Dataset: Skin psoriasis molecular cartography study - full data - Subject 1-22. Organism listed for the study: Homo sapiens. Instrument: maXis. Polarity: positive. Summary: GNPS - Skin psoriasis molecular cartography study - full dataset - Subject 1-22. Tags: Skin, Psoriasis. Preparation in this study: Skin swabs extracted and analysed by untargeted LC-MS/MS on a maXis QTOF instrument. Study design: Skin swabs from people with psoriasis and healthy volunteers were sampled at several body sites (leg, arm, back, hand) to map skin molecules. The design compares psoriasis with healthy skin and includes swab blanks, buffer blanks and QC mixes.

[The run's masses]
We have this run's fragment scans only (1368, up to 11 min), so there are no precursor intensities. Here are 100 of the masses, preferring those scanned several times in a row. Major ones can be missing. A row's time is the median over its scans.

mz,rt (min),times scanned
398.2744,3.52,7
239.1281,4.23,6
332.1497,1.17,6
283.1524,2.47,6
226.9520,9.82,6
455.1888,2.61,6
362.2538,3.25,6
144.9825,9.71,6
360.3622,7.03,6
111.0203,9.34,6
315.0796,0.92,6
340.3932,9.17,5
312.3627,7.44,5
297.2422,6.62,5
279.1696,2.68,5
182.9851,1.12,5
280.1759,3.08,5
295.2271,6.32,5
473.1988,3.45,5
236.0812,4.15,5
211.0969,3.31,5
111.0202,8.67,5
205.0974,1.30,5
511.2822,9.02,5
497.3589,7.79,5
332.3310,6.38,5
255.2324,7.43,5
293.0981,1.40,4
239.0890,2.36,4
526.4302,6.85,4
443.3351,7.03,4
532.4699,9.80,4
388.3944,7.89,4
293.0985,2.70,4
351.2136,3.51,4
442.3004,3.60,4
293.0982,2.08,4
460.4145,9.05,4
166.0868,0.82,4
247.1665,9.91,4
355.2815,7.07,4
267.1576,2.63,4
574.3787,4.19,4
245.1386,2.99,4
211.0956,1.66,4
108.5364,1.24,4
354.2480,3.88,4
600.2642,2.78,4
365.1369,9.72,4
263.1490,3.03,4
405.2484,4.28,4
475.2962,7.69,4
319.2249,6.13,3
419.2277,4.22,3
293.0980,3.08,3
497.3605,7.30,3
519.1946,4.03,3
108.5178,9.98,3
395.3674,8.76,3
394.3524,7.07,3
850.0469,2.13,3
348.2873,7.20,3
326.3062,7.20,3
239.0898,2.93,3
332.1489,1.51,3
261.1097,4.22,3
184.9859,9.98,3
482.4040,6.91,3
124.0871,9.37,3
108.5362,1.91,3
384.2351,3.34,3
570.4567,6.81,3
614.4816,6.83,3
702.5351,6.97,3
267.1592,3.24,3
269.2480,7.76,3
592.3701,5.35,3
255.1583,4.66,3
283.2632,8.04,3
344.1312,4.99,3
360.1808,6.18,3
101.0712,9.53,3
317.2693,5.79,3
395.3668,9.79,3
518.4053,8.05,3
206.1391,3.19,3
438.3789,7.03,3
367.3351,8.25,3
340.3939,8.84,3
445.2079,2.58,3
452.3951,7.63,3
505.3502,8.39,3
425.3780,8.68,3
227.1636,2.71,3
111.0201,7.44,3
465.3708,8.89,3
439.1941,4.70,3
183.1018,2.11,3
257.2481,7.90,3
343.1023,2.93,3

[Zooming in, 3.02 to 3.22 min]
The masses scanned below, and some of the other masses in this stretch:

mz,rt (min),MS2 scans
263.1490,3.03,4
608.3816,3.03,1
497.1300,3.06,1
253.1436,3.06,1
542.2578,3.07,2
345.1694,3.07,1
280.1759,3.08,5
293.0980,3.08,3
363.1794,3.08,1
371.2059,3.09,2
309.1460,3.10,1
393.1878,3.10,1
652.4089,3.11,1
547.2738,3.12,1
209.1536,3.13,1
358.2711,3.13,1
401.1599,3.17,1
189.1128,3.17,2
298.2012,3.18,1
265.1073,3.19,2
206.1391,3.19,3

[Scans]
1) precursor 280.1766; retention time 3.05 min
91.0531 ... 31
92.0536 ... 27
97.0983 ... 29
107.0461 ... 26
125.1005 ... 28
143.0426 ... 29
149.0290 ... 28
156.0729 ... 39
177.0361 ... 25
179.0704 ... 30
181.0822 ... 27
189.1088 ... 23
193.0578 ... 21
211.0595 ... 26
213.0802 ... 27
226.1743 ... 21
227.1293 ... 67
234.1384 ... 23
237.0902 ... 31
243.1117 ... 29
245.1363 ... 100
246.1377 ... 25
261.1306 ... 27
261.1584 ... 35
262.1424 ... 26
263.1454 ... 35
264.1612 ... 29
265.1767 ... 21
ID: Ion formula probably C12H26NO6+. A better scan would help confirm this. Some main peaks are unassigned, so the spectrum may be mixed.

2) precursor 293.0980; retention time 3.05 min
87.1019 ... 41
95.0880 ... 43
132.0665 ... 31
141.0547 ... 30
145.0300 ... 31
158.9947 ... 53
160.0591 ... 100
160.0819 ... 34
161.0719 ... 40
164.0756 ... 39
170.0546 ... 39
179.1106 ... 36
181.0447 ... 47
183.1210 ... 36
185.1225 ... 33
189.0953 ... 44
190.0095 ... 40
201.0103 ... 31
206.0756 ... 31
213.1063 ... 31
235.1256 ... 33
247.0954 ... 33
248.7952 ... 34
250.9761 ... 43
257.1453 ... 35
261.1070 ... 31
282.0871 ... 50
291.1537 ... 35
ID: [M+H]+ of C10H16N2O8; best candidate, uncertain: EDTA, O=C(O)CN(CCN(CC(=O)O)CC(=O)O)CC(=O)O.

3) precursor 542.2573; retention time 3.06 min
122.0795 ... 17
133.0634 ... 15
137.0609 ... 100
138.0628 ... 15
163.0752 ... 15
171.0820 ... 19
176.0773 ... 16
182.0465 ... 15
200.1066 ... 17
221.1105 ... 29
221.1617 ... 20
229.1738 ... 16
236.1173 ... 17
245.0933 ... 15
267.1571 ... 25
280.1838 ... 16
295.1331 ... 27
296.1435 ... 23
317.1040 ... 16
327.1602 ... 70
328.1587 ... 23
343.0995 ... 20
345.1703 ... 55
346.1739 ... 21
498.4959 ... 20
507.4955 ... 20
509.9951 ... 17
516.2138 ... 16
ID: Ion formula probably C26H40NO11+. A better scan would help confirm this.

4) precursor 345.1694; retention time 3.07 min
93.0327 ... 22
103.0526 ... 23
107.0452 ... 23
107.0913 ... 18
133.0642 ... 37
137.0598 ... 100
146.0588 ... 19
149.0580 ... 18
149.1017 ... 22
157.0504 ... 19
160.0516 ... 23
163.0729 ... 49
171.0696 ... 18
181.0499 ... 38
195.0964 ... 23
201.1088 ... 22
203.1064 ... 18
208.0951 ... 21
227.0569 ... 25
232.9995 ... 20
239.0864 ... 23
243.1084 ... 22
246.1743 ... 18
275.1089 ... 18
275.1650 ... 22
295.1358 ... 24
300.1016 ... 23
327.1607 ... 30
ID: Likely formula C20H24O5 ([M+H]+, ion C20H25O5+). Some main peaks are unassigned, so the spectrum may be mixed.

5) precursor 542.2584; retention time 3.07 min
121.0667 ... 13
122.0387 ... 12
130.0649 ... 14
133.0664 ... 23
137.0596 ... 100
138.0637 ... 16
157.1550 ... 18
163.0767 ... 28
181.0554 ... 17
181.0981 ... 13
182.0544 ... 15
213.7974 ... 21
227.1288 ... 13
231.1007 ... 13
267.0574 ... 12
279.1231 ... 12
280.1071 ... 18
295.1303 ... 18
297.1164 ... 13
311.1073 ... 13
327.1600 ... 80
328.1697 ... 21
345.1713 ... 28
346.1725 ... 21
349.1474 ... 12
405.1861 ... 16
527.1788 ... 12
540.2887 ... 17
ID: Composition C26H40NO11+; not identified further.

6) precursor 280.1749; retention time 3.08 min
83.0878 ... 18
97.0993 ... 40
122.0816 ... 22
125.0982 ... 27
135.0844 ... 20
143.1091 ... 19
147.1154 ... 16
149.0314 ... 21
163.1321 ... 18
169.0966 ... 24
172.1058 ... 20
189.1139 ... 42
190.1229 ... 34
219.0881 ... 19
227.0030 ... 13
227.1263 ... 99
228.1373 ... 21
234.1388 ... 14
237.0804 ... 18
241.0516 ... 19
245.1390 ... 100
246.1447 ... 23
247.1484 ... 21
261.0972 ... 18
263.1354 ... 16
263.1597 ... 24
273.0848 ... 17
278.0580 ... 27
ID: Ion formula probably C12H26NO6+. A better scan would help confirm this.

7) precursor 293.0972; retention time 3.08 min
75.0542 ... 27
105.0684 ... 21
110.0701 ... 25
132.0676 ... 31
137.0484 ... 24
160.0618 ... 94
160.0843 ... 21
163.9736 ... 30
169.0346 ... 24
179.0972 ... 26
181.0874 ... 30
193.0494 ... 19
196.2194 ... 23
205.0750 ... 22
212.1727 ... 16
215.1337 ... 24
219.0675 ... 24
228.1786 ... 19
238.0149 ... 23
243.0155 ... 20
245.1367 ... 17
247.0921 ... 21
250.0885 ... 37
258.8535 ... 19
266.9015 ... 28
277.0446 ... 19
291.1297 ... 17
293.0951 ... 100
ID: [M+H]+ of C10H16N2O8; best candidate, uncertain: EDTA, O=C(O)CN(CCN(CC(=O)O)CC(=O)O)CC(=O)O.

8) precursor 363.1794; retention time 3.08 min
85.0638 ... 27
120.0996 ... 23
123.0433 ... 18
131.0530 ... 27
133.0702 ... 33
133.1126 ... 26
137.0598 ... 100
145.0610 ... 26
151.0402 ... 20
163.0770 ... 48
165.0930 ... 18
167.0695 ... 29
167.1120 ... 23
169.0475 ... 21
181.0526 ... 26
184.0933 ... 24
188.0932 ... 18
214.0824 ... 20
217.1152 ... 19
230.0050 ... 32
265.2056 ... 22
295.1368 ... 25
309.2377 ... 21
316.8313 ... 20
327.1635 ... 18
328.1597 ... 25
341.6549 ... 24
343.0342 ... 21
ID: Composition C20H27O6+; not identified further. A better scan would help confirm this. Some main peaks are unassigned, so the spectrum may be mixed.

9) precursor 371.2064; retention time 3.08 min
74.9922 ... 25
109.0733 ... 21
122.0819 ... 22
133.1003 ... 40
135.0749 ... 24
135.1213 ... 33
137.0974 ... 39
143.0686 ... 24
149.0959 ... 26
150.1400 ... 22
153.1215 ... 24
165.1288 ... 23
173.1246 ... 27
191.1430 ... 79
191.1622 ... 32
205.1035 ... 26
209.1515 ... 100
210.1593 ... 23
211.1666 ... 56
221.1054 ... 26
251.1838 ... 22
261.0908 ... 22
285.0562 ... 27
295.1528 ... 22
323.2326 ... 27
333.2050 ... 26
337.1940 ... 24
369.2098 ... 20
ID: Composition C19H31O7+; not identified further. A better scan would help confirm this. Some main peaks are unassigned, so the spectrum may be mixed.

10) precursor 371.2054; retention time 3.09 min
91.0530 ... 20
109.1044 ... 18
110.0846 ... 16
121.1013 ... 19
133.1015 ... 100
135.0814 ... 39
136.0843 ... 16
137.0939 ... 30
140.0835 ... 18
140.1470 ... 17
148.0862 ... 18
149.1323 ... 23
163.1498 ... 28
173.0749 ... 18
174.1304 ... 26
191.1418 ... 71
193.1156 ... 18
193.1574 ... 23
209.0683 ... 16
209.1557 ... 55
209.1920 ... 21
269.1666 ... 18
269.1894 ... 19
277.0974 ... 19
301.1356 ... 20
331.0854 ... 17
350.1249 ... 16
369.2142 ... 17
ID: Ion formula probably C19H31O7+. Some main peaks are unassigned, so the spectrum may be mixed.

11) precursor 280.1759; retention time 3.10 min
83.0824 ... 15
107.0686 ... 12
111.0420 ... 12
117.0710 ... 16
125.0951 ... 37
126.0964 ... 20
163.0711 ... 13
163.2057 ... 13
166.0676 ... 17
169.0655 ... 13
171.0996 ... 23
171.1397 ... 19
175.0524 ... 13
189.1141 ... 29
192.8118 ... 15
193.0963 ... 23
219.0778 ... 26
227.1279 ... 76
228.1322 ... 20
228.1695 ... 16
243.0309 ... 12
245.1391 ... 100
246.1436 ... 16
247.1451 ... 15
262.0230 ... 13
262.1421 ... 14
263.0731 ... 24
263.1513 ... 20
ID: Ion formula probably C12H26NO6+. Some main peaks are unassigned, so the spectrum may be mixed.

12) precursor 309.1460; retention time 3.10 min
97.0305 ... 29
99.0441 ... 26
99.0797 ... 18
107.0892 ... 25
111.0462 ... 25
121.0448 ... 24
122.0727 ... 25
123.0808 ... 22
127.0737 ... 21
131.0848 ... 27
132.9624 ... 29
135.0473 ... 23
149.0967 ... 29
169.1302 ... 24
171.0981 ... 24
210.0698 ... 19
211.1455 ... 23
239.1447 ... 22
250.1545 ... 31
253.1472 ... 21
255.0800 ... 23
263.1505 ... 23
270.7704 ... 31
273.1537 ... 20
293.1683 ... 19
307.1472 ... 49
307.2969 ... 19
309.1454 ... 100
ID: Ion formula probably C15H21N2O5+. The call may need more than this one scan. Some main peaks are unassigned, so the spectrum may be mixed.

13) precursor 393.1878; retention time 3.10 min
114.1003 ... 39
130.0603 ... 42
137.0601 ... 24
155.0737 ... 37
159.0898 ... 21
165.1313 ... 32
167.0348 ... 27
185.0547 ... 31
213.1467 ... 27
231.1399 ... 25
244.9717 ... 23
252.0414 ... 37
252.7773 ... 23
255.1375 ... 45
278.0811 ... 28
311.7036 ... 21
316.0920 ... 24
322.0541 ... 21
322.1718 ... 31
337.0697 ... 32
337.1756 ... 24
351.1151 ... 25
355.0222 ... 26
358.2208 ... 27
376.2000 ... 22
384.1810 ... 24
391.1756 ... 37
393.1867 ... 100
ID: Composition C19H30NaO7+; not identified further. Another ion of the same compound would help confirm this. Some main peaks are unassigned, so the spectrum may be mixed.

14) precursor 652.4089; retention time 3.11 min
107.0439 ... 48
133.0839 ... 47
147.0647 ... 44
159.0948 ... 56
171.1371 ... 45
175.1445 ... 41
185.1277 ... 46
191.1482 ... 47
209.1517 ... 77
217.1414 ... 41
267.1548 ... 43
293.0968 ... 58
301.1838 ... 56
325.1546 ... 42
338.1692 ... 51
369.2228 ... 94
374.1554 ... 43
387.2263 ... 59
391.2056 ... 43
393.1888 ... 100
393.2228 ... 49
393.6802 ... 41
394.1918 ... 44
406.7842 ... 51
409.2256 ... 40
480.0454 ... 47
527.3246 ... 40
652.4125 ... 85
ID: Ion formula probably C28H62NO15+. A better scan would help confirm this.

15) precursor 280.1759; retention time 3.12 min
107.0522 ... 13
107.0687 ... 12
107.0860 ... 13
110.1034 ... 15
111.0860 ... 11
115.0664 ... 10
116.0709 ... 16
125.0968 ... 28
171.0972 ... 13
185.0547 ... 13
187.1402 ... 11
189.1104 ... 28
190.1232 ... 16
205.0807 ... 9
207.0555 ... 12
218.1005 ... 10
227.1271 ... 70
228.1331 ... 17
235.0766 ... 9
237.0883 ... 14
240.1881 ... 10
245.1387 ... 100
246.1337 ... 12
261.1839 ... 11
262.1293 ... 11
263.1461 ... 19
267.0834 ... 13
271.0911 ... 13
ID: Tentatively the lipid MG 9:1;O2 (C12H22O6, [M+NH4]+).
Assigned peaks:
  246.1337 C11H20NO5+
  245.1387 C12H21O5+ (H2O + NH3 lost)
  227.1271 C12H19O4+ (2 H2O + NH3 lost)
  218.1005 C9H16NO5+
  190.1232 C12H16NO+
  125.0968 C8H13O+
  107.0860 C8H11+

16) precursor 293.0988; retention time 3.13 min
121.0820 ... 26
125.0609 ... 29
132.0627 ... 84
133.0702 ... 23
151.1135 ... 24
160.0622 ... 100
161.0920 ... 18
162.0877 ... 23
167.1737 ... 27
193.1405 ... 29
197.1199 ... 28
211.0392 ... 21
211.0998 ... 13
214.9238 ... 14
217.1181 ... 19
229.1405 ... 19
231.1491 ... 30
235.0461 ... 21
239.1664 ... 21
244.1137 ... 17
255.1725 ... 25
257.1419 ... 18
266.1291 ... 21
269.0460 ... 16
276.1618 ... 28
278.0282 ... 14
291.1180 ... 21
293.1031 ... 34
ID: [M+H]+ of C10H16N2O8; best candidate, uncertain: EDTA, O=C(O)CN(CCN(CC(=O)O)CC(=O)O)CC(=O)O.

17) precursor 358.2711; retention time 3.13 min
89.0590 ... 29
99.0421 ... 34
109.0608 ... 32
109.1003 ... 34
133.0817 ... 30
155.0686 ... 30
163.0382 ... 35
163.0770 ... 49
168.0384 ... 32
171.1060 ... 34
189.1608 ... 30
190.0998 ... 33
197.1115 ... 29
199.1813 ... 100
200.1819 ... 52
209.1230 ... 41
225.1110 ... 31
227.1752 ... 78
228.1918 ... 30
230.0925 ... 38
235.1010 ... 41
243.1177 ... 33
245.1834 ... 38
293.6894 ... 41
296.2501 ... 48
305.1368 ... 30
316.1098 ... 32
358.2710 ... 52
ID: Ion formula probably C18H36N3O4+. A better scan would help confirm this. Some main peaks are unassigned, so the spectrum may be mixed.

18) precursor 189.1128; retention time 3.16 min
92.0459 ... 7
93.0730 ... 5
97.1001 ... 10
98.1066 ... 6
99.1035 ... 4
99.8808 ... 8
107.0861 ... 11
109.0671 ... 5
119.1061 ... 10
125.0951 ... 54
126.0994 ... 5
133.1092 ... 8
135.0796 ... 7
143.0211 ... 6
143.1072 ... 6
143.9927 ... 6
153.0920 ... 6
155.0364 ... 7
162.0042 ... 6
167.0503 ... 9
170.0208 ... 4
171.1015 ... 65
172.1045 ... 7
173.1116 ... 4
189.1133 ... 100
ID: C9H16O4, [M+H]+: Azelaic acid or an isomer (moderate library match). C(CCCC(=O)O)CCCC(=O)O In shorthand, FA 9:1;O2.
Assigned peaks:
  189.1133 C9H17O4+ precursor
  171.1015 C9H15O3+ (H2O lost)
  153.0920 C9H13O2+ (2 H2O lost)
  143.1072 C8H15O2+ (CH2O2 lost)
  135.0796 C9H11O+ (3 H2O lost)
  125.0951 C8H13O+ (CH2O2 + H2O lost)
  107.0861 C8H11+
  97.1001 C7H13+ (C2H4O4 lost)

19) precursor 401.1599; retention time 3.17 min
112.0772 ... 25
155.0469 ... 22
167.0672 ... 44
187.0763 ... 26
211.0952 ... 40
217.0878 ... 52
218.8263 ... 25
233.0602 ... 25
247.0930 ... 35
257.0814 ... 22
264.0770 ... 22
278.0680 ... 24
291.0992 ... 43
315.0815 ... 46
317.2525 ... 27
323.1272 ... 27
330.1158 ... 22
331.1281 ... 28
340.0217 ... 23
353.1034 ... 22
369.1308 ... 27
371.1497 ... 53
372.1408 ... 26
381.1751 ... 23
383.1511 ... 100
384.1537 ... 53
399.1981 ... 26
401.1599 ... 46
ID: Ion formula probably C22H25O7+.

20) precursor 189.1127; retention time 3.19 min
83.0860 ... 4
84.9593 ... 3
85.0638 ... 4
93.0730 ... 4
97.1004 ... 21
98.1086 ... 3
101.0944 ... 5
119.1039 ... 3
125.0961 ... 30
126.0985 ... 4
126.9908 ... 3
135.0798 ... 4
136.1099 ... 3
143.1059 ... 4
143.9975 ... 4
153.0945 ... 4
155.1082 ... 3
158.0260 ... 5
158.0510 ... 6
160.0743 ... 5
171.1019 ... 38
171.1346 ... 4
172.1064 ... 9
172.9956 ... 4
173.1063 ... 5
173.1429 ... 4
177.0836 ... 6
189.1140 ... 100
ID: Precursor loses H2O to 171.1019, CH2O2 + H2O to 125.0961. Tentative formulas, best first: C9H17O4+ 0.94. The first would be C9H16O4 as [M+H]+. If C9H17O4+: peaks explained: 171.1019 C9H15O3+, 143.1059 C8H15O2+, 135.0798 C9H11O+, 125.0961 C8H13O+, 97.1004 C7H13+, 85.0638 C5H9O+, 83.0860 C6H11+. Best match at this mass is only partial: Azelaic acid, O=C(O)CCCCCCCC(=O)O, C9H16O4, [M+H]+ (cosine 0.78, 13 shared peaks).

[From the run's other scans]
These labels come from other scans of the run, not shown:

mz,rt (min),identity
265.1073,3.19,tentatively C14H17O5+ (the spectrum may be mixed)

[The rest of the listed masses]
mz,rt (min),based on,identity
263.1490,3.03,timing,probably [M+H]+ of the molecule that gives 280.1759 (tentatively MG 9:1;O2)
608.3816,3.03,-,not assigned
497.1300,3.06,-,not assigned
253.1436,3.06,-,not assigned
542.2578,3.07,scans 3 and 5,tentatively C26H40NO11+
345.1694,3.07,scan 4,probably C20H24O5 [M+H]+ (the spectrum may be mixed)
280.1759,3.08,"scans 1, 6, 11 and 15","tentatively MG 9:1;O2, C12H22O6 [M+NH4]+"
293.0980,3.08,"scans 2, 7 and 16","tentatively EDTA, C10H16N2O8 [M+H]+, usually a lab contaminant"
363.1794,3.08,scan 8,probably C20H27O6+ (the spectrum may be mixed)
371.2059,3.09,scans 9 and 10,probably C19H31O7+ (the spectrum may be mixed)
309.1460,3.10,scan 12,tentatively C15H21N2O5+ (the spectrum may be mixed)
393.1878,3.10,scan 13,probably C19H30NaO7+ (the spectrum may be mixed)
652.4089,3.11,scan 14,tentatively C28H62NO15+
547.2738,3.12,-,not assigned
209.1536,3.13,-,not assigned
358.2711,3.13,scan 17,tentatively C18H36N3O4+ (the spectrum may be mixed)
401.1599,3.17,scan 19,tentatively C22H25O7+
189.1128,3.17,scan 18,"tentatively Azelaic acid or an isomer, C9H16O4 [M+H]+"
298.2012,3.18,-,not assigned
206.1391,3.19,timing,probably [M+NH4]+ of the molecule that gives 189.1128 (tentatively Azelaic acid or an isomer)

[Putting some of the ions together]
- At 3.08 min, 2 masses probably come from one molecule, tentatively MG 9:1;O2 (C12H22O6): 280.1759 [M+NH4]+ and 263.1490 [M+H]+.
- At 3.17 min, 2 masses probably come from one molecule, tentatively Azelaic acid or an isomer (C9H16O4): 189.1128 [M+H]+ and 206.1391 [M+NH4]+.